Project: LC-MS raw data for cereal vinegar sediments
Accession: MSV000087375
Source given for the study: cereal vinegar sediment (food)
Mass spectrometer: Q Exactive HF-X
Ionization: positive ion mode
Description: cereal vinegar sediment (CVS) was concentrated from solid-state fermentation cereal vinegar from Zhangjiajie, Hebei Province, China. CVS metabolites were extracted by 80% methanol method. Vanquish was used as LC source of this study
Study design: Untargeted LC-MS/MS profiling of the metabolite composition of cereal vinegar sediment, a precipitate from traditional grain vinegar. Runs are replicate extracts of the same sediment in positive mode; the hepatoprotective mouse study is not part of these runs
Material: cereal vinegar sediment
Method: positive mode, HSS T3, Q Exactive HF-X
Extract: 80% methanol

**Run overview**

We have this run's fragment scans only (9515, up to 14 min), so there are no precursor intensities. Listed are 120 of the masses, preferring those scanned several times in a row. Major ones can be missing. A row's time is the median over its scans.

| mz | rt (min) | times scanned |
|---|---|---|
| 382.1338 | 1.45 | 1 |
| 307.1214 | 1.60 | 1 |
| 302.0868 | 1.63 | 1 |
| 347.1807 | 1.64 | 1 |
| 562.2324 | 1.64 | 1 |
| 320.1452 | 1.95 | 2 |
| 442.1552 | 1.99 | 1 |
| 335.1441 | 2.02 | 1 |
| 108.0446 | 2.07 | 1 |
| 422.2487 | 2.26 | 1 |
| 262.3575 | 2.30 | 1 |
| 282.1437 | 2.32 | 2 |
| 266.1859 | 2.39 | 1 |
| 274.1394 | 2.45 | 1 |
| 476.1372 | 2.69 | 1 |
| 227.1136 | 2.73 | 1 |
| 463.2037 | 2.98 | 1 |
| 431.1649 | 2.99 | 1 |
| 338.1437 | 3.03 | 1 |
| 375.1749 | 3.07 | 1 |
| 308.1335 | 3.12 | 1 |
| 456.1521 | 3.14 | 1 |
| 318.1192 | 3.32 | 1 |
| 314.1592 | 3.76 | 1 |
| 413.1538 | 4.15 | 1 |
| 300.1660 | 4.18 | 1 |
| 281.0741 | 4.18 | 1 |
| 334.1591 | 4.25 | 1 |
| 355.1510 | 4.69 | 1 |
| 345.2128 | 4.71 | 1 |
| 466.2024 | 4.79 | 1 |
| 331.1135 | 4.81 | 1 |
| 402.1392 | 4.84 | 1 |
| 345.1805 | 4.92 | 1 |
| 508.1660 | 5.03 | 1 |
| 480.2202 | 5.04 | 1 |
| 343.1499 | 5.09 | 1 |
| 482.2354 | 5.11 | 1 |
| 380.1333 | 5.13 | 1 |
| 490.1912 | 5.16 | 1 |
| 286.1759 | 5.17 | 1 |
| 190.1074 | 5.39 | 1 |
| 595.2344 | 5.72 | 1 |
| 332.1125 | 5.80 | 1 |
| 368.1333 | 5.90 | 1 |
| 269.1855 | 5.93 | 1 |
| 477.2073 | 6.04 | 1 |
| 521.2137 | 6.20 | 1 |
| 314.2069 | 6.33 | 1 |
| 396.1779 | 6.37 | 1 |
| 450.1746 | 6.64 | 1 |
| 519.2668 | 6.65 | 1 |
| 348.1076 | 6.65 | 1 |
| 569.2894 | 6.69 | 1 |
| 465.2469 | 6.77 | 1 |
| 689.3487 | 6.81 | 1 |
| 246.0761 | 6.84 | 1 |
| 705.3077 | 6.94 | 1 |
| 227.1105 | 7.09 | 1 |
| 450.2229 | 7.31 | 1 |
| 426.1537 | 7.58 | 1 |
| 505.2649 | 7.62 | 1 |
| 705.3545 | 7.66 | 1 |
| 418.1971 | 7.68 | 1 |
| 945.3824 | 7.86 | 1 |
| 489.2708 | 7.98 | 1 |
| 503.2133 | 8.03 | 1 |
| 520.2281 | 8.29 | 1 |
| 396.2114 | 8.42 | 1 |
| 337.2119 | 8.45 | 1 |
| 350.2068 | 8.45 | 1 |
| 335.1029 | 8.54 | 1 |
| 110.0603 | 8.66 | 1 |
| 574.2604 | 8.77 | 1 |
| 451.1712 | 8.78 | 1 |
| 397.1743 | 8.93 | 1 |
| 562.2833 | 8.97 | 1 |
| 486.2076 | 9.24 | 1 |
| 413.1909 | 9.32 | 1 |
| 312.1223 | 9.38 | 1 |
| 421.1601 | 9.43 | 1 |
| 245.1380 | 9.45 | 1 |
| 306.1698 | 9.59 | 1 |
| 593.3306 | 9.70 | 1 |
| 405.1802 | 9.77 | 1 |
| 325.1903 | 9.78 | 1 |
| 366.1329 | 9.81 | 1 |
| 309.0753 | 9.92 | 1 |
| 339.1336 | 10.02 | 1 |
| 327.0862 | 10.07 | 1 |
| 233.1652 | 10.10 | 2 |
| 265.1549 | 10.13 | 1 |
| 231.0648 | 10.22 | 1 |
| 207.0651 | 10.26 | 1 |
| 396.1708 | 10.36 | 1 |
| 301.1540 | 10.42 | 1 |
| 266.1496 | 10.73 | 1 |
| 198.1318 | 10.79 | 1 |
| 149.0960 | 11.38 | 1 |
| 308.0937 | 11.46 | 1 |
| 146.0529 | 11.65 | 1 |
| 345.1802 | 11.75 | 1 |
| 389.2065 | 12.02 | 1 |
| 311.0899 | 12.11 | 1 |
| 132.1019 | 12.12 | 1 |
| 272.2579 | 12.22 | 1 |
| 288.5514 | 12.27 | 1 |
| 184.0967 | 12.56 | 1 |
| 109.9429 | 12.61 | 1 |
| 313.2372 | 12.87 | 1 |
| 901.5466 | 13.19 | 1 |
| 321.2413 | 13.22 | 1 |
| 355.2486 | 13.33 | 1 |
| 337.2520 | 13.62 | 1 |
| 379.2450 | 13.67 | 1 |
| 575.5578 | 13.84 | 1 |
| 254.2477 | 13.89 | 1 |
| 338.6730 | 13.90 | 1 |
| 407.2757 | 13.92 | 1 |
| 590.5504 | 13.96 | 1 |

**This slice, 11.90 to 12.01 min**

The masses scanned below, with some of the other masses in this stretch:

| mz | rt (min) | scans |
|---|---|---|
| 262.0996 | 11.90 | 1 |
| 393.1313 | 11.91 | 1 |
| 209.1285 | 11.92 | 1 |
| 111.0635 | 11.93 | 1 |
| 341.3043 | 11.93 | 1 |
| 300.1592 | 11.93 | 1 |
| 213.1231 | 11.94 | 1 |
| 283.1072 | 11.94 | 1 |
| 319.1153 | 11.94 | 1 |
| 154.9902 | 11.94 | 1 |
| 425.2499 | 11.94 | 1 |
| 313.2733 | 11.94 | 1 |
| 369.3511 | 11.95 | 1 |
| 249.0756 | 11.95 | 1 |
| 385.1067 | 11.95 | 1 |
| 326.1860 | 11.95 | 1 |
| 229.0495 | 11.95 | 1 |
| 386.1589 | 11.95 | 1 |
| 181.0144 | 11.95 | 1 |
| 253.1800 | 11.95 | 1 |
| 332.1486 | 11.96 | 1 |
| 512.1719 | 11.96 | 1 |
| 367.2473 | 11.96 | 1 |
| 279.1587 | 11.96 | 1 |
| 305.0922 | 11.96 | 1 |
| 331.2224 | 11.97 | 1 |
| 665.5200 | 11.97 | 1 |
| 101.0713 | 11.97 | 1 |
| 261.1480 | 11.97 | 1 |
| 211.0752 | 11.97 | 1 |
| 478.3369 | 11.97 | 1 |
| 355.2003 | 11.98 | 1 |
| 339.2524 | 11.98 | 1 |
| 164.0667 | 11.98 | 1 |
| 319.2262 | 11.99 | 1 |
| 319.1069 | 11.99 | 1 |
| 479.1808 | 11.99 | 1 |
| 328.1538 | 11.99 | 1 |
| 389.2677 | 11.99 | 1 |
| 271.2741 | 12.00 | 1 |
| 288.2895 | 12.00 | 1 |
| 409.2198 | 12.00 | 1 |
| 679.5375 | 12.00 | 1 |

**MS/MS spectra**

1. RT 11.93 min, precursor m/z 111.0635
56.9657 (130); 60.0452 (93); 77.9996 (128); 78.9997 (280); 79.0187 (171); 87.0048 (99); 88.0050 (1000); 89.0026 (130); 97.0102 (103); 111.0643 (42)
No confident match or formula.

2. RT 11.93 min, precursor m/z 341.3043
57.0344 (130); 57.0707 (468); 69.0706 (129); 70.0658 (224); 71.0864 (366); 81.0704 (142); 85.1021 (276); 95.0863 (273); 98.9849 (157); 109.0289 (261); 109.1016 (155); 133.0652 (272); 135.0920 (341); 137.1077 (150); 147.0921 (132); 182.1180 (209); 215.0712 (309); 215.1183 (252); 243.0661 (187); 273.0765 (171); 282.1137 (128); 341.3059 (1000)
Low-mass fragments fit 137.1077 C8H13N2+, 135.0920 C8H11N2+, 109.1016 C8H13+, 109.0289 C6H5O2+, 95.0863 C7H11+, 85.1021 C6H13+, 81.0704 C6H9+, 71.0864 C5H11+, 70.0658 C4H8N+, 69.0706 C5H9+, 57.0707 C4H9+. Possible markers: 70.0658 (proline immonium).

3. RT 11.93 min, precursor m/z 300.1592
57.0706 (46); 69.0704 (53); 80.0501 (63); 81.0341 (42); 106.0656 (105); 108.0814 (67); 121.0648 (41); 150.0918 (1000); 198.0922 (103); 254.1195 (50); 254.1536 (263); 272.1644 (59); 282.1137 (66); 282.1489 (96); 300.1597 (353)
Ion formula C18H22NO3+; adduct and structure open.
Assigned peaks: 57.0706 C4H9+; 69.0704 C5H9+; 80.0501 C5H6N+; 81.0341 C5H5O+; 106.0656 C7H8N+; 108.0814 C7H10N+; 121.0648 C8H9O+; 150.0918 C9H12NO+; 198.0922 C13H12NO+; 254.1195 C16H16NO2+ (C2H6O lost); 300.1597 C18H22NO3+ (precursor)

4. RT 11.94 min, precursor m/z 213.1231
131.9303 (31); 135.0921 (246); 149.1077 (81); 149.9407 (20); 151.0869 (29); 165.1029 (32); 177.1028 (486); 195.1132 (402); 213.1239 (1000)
Ion C10H17N2O3+, likely [M+H]+ of C10H16N2O3; structure open.
Chance of each structure for C10H16N2O3 [M+H]+: Cc1cnc(C)c(CC(O)C(O)CO)n1 (in silico): 8%; 4-(5,6-dimethylpyrazin-2-yl)butane-1,2,3-triol, Cc1ncc(CC(O)C(O)CO)nc1C: 7%; Cc1cnc(CC(O)C(O)CO)c(C)n1 (in silico): 4%; something else: 81%
Assigned peaks: 135.0921 C8H11N2+ (C2H6O3 lost); 149.1077 C9H13N2+ (CH2O2 + H2O lost); 151.0869 C8H11N2O+ (C2H6O2 lost); 165.1029 C9H13N2O+ (CH4O2 lost); 177.1028 C10H13N2O+ (2 H2O lost); 195.1132 C10H15N2O2+ (H2O lost); 213.1239 C10H17N2O3+ (precursor)

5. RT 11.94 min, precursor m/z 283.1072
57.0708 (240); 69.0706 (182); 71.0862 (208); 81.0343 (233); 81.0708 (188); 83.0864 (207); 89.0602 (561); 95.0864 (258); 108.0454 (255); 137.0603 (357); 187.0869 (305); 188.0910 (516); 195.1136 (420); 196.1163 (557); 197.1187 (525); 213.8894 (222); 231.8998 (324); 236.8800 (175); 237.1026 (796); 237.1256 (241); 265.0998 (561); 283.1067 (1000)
Best ion formula, uncertain: C16H15N2O3+.

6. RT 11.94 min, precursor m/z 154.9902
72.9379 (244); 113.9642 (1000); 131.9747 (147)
Likely inorganic or metal-containing ion.

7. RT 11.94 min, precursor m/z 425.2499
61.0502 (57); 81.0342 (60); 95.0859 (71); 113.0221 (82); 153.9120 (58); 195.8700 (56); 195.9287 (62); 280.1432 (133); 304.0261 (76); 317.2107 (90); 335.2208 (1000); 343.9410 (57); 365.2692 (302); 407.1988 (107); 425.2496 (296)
Low-mass fragments fit 95.0859 C7H11+, 81.0342 C5H5O+.

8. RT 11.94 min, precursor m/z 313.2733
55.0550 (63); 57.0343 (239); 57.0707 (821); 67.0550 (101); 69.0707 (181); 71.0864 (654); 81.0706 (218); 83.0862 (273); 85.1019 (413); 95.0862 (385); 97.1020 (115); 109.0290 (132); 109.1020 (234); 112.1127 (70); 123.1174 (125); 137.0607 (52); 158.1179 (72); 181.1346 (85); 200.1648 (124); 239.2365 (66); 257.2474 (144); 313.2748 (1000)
Likely the lipid MG 16:0 (C19H38O4, [M+H-H2O]+).
Assigned peaks: 55.0550 C4H7+; 57.0343 C3H5O+; 57.0707 C4H9+; 67.0550 C5H7+; 69.0707 C5H9+; 71.0864 C5H11+; 81.0706 C6H9+; 83.0862 C6H11+; 85.1019 C6H13+; 95.0862 C7H11+; 97.1020 C7H13+; 109.1020 C8H13+; 123.1174 C9H15+; 313.2748 C19H37O3+ (precursor)

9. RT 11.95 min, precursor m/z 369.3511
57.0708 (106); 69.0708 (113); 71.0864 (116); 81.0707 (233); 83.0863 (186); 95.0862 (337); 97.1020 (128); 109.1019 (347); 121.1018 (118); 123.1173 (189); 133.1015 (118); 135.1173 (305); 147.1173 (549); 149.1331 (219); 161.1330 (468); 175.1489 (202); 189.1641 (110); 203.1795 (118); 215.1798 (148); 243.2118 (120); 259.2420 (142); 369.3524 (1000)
Ion formula C27H45+; adduct and structure open.
Assigned peaks: 57.0708 C4H9+; 69.0708 C5H9+; 71.0864 C5H11+; 81.0707 C6H9+; 83.0863 C6H11+; 95.0862 C7H11+; 97.1020 C7H13+; 109.1019 C8H13+; 121.1018 C9H13+; 123.1173 C9H15+; 133.1015 C10H13+; 135.1173 C10H15+; 147.1173 C11H15+; 149.1331 C11H17+; 161.1330 C12H17+; 175.1489 C13H19+; 189.1641 C14H21+; 203.1795 C15H23+; 215.1798 C16H23+; 243.2118 C18H27+; 369.3524 C27H45+ (precursor)

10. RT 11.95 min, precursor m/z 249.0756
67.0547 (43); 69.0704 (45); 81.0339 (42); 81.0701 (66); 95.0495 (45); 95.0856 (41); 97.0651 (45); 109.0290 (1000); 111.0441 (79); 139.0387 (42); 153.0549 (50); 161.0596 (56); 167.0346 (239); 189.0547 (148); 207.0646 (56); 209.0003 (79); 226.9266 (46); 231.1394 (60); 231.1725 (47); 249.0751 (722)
Mass differences fit C2H4O2 to 189.0547. Ranked ion formulas (unconfirmed): C13H13O5+, score 0.68. The first would be C13H12O5 as [M+H]+. Under C13H13O5+: fragments: 189.0547 C11H9O3+, 167.0346 C8H7O4+, 161.0596 C10H9O2+, 153.0549 C8H9O3+, 139.0387 C7H7O3+, 111.0441 C6H7O2+, 109.0290 C6H5O2+, 97.0651 C6H9O+, 95.0495 C6H7O+, 81.0701 C6H9+, 81.0339 C5H5O+, 69.0704 C5H9+, 67.0547 C5H7+.

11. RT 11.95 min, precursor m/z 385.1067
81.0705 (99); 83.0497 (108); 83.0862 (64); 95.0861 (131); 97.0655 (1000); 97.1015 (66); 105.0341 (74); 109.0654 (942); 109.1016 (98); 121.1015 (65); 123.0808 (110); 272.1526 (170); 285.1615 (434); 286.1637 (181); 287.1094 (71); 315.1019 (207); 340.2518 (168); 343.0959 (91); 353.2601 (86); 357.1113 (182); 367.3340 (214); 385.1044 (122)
Low-mass fragments fit 123.0808 C8H11O+, 121.1015 C9H13+, 109.1016 C8H13+, 109.0654 C7H9O+, 97.1015 C7H13+, 97.0655 C6H9O+, 95.0861 C7H11+, 83.0862 C6H11+, 83.0497 C5H7O+, 81.0705 C6H9+.

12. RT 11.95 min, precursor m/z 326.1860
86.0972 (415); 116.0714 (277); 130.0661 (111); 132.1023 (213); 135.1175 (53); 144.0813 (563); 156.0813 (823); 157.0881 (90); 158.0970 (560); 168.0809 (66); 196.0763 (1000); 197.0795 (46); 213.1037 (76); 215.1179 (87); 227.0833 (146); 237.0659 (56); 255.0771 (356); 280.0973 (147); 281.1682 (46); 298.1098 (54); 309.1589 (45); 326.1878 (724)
Ion C19H24N3O2+, likely [M+H]+ of C19H23N3O2; structure open.
Assigned peaks: 86.0972 C5H12N+; 116.0714 C5H10NO2+; 130.0661 C9H8N+; 132.1023 C6H14NO2+; 135.1175 C10H15+; 144.0813 C10H10N+; 156.0813 C11H10N+; 158.0970 C11H12N+; 168.0809 C12H10N+; 196.0763 C13H10NO+; 213.1037 C13H13N2O+; 215.1179 C13H15N2O+; 227.0833 C13H11N2O2+ (C6H13N lost); 326.1878 C19H24N3O2+ (precursor)

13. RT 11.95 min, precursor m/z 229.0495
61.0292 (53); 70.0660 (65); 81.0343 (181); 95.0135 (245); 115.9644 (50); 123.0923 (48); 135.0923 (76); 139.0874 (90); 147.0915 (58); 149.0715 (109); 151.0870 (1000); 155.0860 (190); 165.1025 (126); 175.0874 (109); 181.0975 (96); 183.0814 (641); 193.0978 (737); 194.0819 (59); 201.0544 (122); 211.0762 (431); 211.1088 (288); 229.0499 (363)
Low-mass fragments fit 95.0135 C5H3O2+, 81.0343 C5H5O+, 70.0660 C4H8N+, 61.0292 C2H5O2+.

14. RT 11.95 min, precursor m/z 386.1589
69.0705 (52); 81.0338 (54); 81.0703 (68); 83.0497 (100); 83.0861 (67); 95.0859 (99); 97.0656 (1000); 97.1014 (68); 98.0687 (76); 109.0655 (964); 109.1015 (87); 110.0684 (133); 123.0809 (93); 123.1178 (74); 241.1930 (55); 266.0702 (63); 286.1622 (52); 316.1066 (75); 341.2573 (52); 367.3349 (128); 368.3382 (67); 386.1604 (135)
Ranked ion formulas (unconfirmed): C21H24NO6+, score 0.86. The first would be C21H23NO6 as [M+H]+. Under C21H24NO6+: peaks explained: 123.1178 C9H15+, 123.0809 C8H11O+, 109.1015 C8H13+, 109.0655 C7H9O+, 97.1014 C7H13+, 97.0656 C6H9O+, 95.0859 C7H11+, 83.0861 C6H11+, 83.0497 C5H7O+, 81.0703 C6H9+, 81.0338 C5H5O+, 69.0705 C5H9+.

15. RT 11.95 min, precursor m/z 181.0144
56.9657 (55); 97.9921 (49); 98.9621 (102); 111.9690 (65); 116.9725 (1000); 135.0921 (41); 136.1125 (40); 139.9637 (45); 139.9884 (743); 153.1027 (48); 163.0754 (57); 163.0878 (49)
Likely inorganic or metal-containing ion.

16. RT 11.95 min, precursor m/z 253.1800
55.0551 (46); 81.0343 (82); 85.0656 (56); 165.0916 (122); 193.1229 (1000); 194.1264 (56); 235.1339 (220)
Ion C15H25O3+, likely [M+H]+ of C15H24O3; structure open.
Assigned peaks: 55.0551 C4H7+; 81.0343 C5H5O+; 85.0656 C5H9O+; 165.0916 C10H13O2+ (C5H12O lost); 193.1229 C12H17O2+ (C3H8O lost)

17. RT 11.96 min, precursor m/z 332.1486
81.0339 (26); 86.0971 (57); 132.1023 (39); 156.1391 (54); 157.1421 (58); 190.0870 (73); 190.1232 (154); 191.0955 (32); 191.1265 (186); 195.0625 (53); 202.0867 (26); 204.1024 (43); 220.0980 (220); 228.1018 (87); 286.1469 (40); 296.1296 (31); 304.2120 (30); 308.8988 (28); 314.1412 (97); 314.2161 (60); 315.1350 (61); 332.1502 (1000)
Best ion formula, uncertain: C18H22NO5+.
Assigned peaks: 81.0339 C5H5O+; 86.0971 C5H12N+; 132.1023 C6H14NO2+; 190.0870 C11H12NO2+; 190.1232 C12H16NO+; 191.0955 C11H13NO2+•; 202.0867 C12H12NO2+; 204.1024 C12H14NO2+; 220.0980 C12H14NO3+; 296.1296 C18H18NO3+ (2 H2O lost); 314.1412 C18H20NO4+ (H2O lost); 332.1502 C18H22NO5+ (precursor)

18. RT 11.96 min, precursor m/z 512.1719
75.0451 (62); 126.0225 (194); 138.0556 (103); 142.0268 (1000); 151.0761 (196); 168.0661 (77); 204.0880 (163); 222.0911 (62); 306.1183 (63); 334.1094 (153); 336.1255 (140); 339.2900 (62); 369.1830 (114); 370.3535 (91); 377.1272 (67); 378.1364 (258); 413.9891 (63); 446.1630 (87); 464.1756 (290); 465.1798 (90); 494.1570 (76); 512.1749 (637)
Low-mass fragments fit 168.0661 C8H10NO3+, 151.0761 C9H11O2+, 138.0556 C7H8NO2+.

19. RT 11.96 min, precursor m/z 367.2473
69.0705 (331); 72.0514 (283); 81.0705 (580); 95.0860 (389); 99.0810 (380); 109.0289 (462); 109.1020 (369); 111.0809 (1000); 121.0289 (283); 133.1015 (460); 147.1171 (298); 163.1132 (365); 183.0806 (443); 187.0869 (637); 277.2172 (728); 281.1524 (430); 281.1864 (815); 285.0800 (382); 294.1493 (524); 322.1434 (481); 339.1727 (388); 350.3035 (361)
Best ion formula, uncertain: C21H35O5+.
Assigned peaks: 69.0705 C5H9+; 81.0705 C6H9+; 95.0860 C7H11+; 99.0810 C6H11O+; 109.0289 C6H5O2+; 109.1020 C8H13+; 111.0809 C7H11O+; 121.0289 C7H5O2+; 133.1015 C10H13+; 147.1171 C11H15+; 163.1132 C11H15O+; 183.0806 C13H11O+; 277.2172 C18H29O2+ (C3H6O3 lost)

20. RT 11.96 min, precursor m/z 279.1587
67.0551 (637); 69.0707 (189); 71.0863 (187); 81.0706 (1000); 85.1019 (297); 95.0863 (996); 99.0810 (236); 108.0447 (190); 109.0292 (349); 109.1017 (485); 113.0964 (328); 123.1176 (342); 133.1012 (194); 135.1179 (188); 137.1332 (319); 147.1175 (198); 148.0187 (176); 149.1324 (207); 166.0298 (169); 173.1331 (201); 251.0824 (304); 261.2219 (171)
Ion C16H23O4+, likely [M+H]+ of C16H22O4; structure open.
Assigned peaks: 67.0551 C5H7+; 69.0707 C5H9+; 71.0863 C5H11+; 81.0706 C6H9+; 85.1019 C6H13+; 95.0863 C7H11+; 99.0810 C6H11O+; 109.0292 C6H5O2+; 109.1017 C8H13+; 113.0964 C7H13O+; 123.1176 C9H15+; 133.1012 C10H13+; 135.1179 C10H15+; 137.1332 C10H17+; 147.1175 C11H15+; 149.1324 C11H17+; 173.1331 C13H17+

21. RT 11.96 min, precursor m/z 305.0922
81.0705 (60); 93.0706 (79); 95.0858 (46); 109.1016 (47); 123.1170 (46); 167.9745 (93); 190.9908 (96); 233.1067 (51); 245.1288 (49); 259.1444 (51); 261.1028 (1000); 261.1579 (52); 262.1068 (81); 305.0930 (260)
Mass differences fit CO2 to 261.1028. Low-mass fragments fit 93.0706 C7H9+, 81.0705 C6H9+. Ranked ion formulas (unconfirmed): C18H13N2O3+, score 0.28.

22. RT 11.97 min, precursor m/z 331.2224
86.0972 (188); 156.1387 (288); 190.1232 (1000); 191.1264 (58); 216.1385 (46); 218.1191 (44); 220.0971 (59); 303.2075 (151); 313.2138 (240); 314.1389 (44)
Best ion formula, uncertain: C16H31N2O5+. This ion alone may not settle the call.

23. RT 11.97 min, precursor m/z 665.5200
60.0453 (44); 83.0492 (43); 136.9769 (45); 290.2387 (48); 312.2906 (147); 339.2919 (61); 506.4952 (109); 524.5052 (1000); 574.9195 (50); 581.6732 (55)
Mass differences fit C2H8NO4P to 524.5052. Ranked ion formulas (unconfirmed): C35H74N2O7P+, score 0.11.

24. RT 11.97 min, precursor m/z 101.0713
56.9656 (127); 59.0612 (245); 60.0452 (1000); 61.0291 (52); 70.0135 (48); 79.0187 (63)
Best ion formula, uncertain: C4H9N2O+.
Assigned peaks: 59.0612 C2H7N2+ (C2H2O lost); 60.0452 C2H6NO+ (C2H3N lost)

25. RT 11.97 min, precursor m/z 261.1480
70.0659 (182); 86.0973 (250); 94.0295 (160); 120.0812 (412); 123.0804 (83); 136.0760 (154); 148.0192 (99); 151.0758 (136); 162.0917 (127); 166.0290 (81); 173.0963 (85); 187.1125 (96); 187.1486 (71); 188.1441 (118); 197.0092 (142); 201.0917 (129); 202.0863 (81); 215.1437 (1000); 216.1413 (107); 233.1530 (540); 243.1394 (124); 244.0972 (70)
Mass differences fit H2O to 243.1394, CH2O2 to 215.1437. Low-mass fragments fit 86.0973 C5H12N+, 70.0659 C4H8N+. Possible markers: 86.0973 (leucine or isoleucine immonium), 70.0659 (proline immonium).

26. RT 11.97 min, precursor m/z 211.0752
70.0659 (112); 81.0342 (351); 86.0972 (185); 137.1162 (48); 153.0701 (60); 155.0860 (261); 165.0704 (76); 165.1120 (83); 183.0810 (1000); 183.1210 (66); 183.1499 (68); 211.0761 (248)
Mass differences fit CO to 183.0810. Low-mass fragments fit 155.0860 C12H11+, 86.0972 C5H12N+, 81.0342 C5H5O+, 70.0659 C4H8N+. Possible markers: 86.0972 (leucine or isoleucine immonium).

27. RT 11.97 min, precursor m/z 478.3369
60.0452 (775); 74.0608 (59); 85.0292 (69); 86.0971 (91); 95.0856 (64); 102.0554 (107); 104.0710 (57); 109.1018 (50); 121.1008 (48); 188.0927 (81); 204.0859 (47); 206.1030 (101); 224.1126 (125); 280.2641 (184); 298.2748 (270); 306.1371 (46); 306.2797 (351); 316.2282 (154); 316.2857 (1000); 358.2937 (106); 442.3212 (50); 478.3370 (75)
A weak lead: HexCer 18:0;O2, C24H47NO8, [M+H]+.
Assigned peaks: 60.0452 C2H6NO+; 74.0608 C3H8NO+; 85.0292 C4H5O2+; 86.0971 C5H12N+; 95.0856 C7H11+; 102.0554 C4H8NO2+; 104.0710 C4H10NO2+; 109.1018 C8H13+; 121.1008 C9H13+; 188.0927 C8H14NO4+; 206.1030 C8H16NO5+; 280.2641 C18H34NO+; 298.2748 C18H36NO2+; 316.2857 C18H38NO3+; 478.3370 C24H48NO8+ (precursor)

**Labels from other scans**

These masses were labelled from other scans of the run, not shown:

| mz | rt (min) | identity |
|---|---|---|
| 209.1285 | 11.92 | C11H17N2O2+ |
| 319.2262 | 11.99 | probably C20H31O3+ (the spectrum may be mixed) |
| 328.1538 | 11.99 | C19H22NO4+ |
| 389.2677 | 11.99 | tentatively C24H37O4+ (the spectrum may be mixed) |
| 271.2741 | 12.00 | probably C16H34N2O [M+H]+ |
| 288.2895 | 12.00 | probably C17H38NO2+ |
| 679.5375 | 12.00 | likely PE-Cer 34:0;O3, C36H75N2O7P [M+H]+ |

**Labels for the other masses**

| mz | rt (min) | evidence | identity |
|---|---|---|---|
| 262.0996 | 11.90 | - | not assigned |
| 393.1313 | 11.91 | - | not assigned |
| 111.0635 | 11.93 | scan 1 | not assigned |
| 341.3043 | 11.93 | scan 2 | not assigned |
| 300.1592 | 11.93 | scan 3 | C18H22NO3+ |
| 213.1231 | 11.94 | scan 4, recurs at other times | probably C10H16N2O3 [M+H]+ (perhaps background, or a peak's tail) |
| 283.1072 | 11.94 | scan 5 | tentatively C16H15N2O3+ |
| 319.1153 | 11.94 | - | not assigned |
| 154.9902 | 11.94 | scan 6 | probably an inorganic or metal-containing ion |
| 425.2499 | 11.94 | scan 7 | not assigned |
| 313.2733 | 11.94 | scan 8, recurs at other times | likely MG 16:0, C19H38O4 [M+H-H2O]+ (perhaps background, or a peak's tail) |
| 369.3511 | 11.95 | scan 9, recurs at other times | C27H45+ (perhaps background, or a peak's tail) |
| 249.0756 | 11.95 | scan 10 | not assigned |
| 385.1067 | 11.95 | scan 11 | not assigned |
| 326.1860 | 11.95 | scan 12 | probably C19H23N3O2 [M+H]+ |
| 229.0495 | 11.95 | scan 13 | not assigned |
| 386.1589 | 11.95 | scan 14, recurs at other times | not assigned (perhaps background, or a peak's tail) |
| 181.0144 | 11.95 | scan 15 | probably an inorganic or metal-containing ion |
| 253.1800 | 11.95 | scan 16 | probably C15H24O3 [M+H]+ |
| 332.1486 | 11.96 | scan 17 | tentatively C18H22NO5+ |
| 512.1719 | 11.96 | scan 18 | not assigned |
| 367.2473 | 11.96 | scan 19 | tentatively C21H35O5+ |
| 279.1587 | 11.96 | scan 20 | probably C16H22O4 [M+H]+ |
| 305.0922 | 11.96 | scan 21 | not assigned |
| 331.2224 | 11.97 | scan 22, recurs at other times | tentatively C16H31N2O5+ (perhaps background, or a peak's tail) |
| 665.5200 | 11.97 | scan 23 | not assigned |
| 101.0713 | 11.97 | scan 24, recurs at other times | tentatively C4H9N2O+ (perhaps background, or a peak's tail) |
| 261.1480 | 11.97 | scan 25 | not assigned |
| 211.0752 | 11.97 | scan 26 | not assigned |
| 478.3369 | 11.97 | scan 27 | tentatively HexCer 18:0;O2, C24H47NO8 [M+H]+ |
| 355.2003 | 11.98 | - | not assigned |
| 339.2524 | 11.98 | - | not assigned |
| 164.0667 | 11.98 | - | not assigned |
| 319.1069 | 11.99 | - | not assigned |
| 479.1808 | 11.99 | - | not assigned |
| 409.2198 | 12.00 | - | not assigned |